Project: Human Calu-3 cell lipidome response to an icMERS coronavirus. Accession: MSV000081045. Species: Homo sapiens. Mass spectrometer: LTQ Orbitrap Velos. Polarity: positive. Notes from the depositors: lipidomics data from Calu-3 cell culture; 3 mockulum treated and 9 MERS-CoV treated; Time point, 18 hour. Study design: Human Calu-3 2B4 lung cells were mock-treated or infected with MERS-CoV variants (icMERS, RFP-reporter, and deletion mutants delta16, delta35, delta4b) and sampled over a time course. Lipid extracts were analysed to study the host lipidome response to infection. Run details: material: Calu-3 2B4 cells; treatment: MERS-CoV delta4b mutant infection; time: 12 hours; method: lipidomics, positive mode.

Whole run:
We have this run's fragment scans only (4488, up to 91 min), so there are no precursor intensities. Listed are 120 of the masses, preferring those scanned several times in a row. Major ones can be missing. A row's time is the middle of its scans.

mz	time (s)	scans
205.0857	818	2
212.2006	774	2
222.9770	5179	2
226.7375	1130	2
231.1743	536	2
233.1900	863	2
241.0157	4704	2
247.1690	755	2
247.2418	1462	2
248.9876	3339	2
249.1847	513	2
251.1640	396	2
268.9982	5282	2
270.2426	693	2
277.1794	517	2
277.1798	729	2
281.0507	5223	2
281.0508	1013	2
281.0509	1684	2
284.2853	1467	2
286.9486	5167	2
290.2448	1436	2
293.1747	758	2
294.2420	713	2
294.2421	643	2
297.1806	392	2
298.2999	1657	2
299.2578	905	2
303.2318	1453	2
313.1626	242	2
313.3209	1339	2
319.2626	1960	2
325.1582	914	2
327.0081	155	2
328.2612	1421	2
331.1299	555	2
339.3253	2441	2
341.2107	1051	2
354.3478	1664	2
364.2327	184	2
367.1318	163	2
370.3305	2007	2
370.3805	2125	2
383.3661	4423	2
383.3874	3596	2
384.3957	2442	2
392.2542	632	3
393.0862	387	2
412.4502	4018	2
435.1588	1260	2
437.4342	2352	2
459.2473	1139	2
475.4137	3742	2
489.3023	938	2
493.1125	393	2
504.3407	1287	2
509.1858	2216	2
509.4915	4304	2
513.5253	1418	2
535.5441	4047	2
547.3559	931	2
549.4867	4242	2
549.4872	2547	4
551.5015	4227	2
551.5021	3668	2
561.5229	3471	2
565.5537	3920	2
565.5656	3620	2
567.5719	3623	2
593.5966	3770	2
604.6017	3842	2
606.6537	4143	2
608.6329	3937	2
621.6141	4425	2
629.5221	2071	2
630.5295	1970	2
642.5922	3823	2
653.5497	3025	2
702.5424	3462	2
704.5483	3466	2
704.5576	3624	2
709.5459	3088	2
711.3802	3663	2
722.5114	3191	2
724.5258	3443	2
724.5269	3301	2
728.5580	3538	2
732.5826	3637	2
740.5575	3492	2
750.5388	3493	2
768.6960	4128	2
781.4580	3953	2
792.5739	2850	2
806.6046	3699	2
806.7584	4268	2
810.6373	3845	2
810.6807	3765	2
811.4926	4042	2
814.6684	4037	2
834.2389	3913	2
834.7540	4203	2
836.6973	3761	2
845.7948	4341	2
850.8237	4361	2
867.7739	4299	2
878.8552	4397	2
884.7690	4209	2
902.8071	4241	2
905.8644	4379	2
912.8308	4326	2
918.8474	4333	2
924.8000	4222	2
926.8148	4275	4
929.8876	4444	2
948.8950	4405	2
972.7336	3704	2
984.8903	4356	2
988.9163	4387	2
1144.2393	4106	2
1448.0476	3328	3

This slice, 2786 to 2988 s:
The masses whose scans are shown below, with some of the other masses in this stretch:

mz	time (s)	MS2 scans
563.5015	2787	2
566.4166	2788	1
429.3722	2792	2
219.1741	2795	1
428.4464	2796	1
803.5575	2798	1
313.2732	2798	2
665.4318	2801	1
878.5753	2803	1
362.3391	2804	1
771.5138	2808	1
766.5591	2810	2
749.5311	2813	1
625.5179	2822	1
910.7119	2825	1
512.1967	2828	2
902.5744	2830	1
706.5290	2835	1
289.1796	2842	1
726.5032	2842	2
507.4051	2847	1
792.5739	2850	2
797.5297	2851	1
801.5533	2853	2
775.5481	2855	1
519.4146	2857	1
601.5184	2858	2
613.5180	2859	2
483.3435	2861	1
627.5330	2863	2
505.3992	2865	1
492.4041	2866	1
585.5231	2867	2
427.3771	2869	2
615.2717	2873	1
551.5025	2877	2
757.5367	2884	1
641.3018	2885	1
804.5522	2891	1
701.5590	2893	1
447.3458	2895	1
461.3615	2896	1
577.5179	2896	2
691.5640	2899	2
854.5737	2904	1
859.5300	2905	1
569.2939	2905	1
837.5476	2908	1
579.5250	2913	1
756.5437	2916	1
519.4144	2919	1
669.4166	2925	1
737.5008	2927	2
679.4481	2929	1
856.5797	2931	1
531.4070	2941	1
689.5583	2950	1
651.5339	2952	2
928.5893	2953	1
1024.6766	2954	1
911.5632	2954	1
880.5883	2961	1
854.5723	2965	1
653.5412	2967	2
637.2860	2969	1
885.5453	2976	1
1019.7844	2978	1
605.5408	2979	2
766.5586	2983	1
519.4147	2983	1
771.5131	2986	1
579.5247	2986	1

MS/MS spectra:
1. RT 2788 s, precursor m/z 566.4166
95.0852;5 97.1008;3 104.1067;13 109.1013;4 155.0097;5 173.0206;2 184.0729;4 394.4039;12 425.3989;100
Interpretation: lysophosphatidylethanolamine; LPE 24:0; C29H60NO7P; [M+H]+.
Peaks: 95.0852 = C7H11+; 109.1013 = C8H13+; 155.0097 = C3H8O5P+; 394.4039 = C26H52NO+; 425.3989 = C27H53O3+

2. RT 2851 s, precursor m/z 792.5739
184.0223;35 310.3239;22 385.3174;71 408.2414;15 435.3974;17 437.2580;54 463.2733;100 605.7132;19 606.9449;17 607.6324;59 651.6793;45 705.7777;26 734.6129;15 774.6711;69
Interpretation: Tentative composition C42H83NO10P+.

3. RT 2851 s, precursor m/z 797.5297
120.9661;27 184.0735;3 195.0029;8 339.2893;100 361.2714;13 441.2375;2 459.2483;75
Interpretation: Tentative composition C42H79NaO10P+.
Peaks: 195.0029 = C3H9NaO6P+; 339.2893 = C21H39O3+; 361.2714 = C21H38NaO3+; 459.2483 = C21H41NaO7P+

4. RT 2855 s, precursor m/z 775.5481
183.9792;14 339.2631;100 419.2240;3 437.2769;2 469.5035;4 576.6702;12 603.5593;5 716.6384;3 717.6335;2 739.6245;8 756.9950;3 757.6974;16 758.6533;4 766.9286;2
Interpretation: Tentative composition C42H80O10P+. A better scan would help confirm this.

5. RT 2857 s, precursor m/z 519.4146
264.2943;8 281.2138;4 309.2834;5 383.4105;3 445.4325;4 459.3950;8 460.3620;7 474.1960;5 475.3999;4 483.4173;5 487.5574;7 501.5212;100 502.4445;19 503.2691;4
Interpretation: Tentative composition C31H55N2O4+. A better scan would help confirm this. Much of the strong signal is not assigned to this ion.

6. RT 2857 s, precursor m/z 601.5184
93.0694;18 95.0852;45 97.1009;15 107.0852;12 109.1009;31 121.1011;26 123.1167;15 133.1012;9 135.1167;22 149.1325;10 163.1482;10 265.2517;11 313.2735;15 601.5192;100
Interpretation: Ion C39H69O4+, likely [M+H-H2O]+ of C39H70O5; structure open.
Peaks: 93.0694 = C7H9+; 95.0852 = C7H11+; 97.1009 = C7H13+; 107.0852 = C8H11+; 109.1009 = C8H13+; 121.1011 = C9H13+; 123.1167 = C9H15+; 133.1012 = C10H13+; 135.1167 = C10H15+; 149.1325 = C11H17+; 163.1482 = C12H19+; 265.2517 = C18H33O+; 313.2735 = C19H37O3+; 601.5192 = C39H69O4+ precursor

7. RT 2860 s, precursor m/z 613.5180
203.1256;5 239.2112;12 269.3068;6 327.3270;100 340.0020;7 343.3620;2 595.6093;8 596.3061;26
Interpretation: Tentative composition C40H69O4+.
Peaks: 327.3270 = C21H43O2+

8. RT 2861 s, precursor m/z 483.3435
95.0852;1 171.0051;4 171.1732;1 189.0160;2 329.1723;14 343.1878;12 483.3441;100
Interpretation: Ion C29H48NaO4+, likely [M+Na]+ of C29H48O4; structure open.
Peaks: 189.0160 = C8H6NaO4+; 329.1723 = C18H26NaO4+; 343.1878 = C19H28NaO4+; 483.3441 = C29H48NaO4+ precursor
Structure candidates for C29H48O4 [M+Na]+, most likely first: 1-O-decyl 2-O-undecyl benzene-1,2-dicarboxylate, CCCCCCCCCCCOC(=O)c1ccccc1C(=O)OCCCCCCCCCC (0.27); 1-O-decyl 2-O-(9-methyldecyl) benzene-1,2-dicarboxylate, CCCCCCCCCCOC(=O)c1ccccc1C(=O)OCCCCCCCCC(C)C (0.10); CC(C)CCCCCCCCOC(=O)c1ccccc1C(=O)OCCCCCCCC(C)C (0.07); 2-O-(8-methylnonyl) 1-O-undecyl benzene-1,2-dicarboxylate, CCCCCCCCCCCOC(=O)c1ccccc1C(=O)OCCCCCCCC(C)C (0.05); not listed (0.51)

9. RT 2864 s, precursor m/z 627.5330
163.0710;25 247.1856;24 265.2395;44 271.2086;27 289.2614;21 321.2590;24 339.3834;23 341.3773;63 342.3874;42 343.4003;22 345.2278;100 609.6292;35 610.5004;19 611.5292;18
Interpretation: Composition C41H71O4+; not identified further. A better scan would help confirm this.

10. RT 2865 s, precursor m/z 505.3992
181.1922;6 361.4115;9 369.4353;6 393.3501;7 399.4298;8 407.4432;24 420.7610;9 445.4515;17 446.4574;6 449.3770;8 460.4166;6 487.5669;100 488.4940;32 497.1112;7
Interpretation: Tentative composition C30H53N2O4+. A better scan would help confirm this. Much of the strong signal is not assigned to this ion.

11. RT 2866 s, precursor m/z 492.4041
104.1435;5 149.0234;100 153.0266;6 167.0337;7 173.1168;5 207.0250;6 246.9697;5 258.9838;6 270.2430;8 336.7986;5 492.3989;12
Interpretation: Tentative composition C30H54NO4+.
Peaks: 149.0234 = C8H5O3+; 167.0337 = C8H7O4+; 173.1168 = C9H17O3+; 270.2430 = C16H32NO2+; 492.3989 = C30H54NO4+ precursor
Structure candidates for C30H50O4 [M+NH4]+, most likely first: Diundecyl phthalate, CCCCCCCCCCCOC(=O)c1ccccc1C(=O)OCCCCCCCCCCC (0.17); bis(9-methyldecyl) benzene-1,2-dicarboxylate, CC(C)CCCCCCCCOC(=O)c1ccccc1C(=O)OCCCCCCCCC(C)C (0.04); bis(2-methyldecyl) benzene-1,2-dicarboxylate, CCCCCCCCC(C)COC(=O)c1ccccc1C(=O)OCC(C)CCCCCCCC (0.03); not listed (0.76)

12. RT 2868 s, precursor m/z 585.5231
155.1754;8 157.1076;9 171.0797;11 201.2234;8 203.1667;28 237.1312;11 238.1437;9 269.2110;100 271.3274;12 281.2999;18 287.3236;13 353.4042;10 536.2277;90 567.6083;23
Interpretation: Tentative composition C39H69O3+. A better scan would help confirm this. Much of the strong signal is not assigned to this ion.

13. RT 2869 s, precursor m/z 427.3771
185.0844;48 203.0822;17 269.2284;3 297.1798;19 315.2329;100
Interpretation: Composition C26H51O4+; not identified further. A better scan would help confirm this. Much of the strong signal is not assigned to this ion.

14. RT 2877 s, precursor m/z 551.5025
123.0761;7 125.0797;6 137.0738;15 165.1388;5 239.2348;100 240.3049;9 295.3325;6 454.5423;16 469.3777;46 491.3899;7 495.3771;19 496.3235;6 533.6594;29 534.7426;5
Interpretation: Composition C35H67O4+; not identified further. A better scan would help confirm this.

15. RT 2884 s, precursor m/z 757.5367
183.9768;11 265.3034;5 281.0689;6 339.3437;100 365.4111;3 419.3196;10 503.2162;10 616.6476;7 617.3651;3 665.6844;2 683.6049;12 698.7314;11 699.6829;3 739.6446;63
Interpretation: Tentative composition C42H78O9P+. A better scan would help confirm this. Much of the strong signal is not assigned to this ion.

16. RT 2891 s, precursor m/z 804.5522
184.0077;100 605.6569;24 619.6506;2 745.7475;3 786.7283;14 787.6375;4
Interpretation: Tentative composition C46H79NO8P+. A better scan would help confirm this.

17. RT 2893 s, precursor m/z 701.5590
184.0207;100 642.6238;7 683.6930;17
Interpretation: Tentative composition C39H78N2O6P+. A better scan would help confirm this. Much of the strong signal is not assigned to this ion.

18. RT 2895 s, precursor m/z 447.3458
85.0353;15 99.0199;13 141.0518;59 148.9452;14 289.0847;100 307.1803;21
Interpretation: Tentative composition C28H47O4+. A better scan would help confirm this. Much of the strong signal is not assigned to this ion.

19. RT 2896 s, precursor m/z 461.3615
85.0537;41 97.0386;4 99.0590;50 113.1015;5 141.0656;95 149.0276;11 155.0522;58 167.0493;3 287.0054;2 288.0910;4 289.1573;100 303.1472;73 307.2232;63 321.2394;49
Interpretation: Composition C29H49O4+; not identified further. A better scan would help confirm this. Much of the strong signal is not assigned to this ion.

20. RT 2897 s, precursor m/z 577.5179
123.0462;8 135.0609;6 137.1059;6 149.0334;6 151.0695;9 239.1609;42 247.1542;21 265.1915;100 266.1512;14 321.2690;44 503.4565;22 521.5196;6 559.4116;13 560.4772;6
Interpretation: Composition C37H69O4+; not identified further. A better scan would help confirm this.

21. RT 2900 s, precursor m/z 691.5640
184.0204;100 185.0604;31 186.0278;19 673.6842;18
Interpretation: Reads as inorganic or metal-containing ion. A better scan would help confirm this.

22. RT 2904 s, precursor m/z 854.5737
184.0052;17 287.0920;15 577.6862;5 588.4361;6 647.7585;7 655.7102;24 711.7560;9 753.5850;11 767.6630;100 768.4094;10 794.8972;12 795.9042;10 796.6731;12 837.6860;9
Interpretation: Tentative composition C43H85NO13P+. A better scan would help confirm this. Much of the strong signal is not assigned to this ion.

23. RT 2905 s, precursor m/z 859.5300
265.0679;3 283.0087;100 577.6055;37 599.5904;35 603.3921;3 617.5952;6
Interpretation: Tentative composition C43H81NaO13P+. A better scan would help confirm this.
Peaks: 283.0087 = C11H7O9+

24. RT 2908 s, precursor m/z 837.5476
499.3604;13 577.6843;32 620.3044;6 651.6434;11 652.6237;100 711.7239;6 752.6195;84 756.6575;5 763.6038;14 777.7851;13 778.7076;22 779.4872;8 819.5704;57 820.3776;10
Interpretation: Tentative composition C43H82O13P+. Another ion of the same compound would help confirm this. Much of the strong signal is not assigned to this ion.

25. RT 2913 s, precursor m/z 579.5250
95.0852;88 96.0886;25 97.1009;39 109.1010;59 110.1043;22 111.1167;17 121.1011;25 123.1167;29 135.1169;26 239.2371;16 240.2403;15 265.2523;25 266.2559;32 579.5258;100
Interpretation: Fragments with one fitting formula: 135.1169 C10H15+, 123.1167 C9H15+, 121.1011 C9H13+, 111.1167 C8H15+, 109.1010 C8H13+, 97.1009 C7H13+, 95.0852 C7H11+. Candidate ion formulas, none certain: C39H67N2O+, score 0.09.

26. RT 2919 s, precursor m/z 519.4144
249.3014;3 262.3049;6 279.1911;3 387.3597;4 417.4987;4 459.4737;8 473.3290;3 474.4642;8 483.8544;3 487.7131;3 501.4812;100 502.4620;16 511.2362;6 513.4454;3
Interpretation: Tentative composition C31H55N2O4+. A better scan would help confirm this.

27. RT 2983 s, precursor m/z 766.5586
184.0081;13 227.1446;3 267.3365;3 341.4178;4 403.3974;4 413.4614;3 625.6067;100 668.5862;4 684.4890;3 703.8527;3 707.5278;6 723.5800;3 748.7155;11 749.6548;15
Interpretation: Tentative composition C40H81NO10P+. Much of the strong signal is not assigned to this ion.

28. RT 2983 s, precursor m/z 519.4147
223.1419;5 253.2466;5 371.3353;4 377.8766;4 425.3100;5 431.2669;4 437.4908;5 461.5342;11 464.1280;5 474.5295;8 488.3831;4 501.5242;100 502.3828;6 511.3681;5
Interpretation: Tentative composition C31H55N2O4+. A better scan would help confirm this.

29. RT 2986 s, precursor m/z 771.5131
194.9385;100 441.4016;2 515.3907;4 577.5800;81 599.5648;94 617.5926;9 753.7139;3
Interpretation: Tentative composition C40H77NaO10P+. Another ion of the same compound would help confirm this.

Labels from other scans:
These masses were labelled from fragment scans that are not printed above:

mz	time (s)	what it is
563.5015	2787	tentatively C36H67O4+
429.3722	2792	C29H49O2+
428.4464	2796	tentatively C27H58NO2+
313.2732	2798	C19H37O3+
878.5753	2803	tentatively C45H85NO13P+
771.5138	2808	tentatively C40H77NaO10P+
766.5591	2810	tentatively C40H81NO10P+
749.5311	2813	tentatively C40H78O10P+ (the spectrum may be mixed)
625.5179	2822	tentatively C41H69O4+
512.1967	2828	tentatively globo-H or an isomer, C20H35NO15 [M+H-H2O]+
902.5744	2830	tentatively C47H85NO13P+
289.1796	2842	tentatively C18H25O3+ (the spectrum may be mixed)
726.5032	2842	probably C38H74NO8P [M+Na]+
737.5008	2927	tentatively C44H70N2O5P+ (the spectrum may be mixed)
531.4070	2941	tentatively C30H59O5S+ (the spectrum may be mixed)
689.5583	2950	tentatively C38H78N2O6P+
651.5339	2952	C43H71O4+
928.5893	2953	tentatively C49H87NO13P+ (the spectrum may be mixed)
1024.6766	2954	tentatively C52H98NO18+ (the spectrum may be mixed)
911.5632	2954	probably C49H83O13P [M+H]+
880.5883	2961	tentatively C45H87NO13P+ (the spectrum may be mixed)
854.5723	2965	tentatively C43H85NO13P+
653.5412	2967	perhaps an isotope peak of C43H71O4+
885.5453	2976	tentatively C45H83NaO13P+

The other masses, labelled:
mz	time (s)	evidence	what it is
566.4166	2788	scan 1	LPE 24:0, C29H60NO7P [M+H]+
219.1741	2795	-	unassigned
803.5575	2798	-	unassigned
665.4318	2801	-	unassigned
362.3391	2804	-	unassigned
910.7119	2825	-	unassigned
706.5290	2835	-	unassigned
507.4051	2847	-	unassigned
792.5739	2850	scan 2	tentatively C42H83NO10P+
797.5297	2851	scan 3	tentatively C42H79NaO10P+
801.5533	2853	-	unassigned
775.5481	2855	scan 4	tentatively C42H80O10P+
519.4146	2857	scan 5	tentatively C31H55N2O4+ (the spectrum may be mixed)
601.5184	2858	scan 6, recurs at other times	probably C39H70O5 [M+H-H2O]+ (perhaps background, or a peak's tail)
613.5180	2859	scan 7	tentatively C40H69O4+
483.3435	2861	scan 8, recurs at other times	probably C29H48O4 [M+Na]+ (perhaps background, or a peak's tail)
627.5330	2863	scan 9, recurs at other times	probably C41H71O4+ (perhaps background, or a peak's tail)
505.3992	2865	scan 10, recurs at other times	tentatively C30H53N2O4+ (the spectrum may be mixed) (perhaps background, or a peak's tail)
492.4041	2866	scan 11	tentatively C30H54NO4+
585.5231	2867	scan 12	tentatively C39H69O3+ (the spectrum may be mixed)
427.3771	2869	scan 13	probably C26H51O4+ (the spectrum may be mixed)
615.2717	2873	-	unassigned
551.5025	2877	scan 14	probably C35H67O4+
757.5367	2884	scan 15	tentatively C42H78O9P+ (the spectrum may be mixed)
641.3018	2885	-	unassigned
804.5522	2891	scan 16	tentatively C46H79NO8P+
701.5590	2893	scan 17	tentatively C39H78N2O6P+ (the spectrum may be mixed)
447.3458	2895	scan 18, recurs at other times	tentatively C28H47O4+ (the spectrum may be mixed) (perhaps background, or a peak's tail)
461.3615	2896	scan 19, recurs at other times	probably C29H49O4+ (the spectrum may be mixed) (perhaps background, or a peak's tail)
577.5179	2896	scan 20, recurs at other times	probably C37H69O4+ (perhaps background, or a peak's tail)
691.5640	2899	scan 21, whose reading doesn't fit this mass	unassigned
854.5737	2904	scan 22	tentatively C43H85NO13P+ (the spectrum may be mixed)
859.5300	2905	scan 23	tentatively C43H81NaO13P+
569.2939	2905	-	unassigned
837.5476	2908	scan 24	tentatively C43H82O13P+ (the spectrum may be mixed)
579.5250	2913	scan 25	unassigned
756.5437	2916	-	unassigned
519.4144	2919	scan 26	tentatively C31H55N2O4+
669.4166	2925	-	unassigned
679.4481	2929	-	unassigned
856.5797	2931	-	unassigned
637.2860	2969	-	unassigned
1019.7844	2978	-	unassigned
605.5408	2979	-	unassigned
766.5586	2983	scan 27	tentatively C40H81NO10P+ (the spectrum may be mixed)
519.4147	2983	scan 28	tentatively C31H55N2O4+
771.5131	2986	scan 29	tentatively C40H77NaO10P+
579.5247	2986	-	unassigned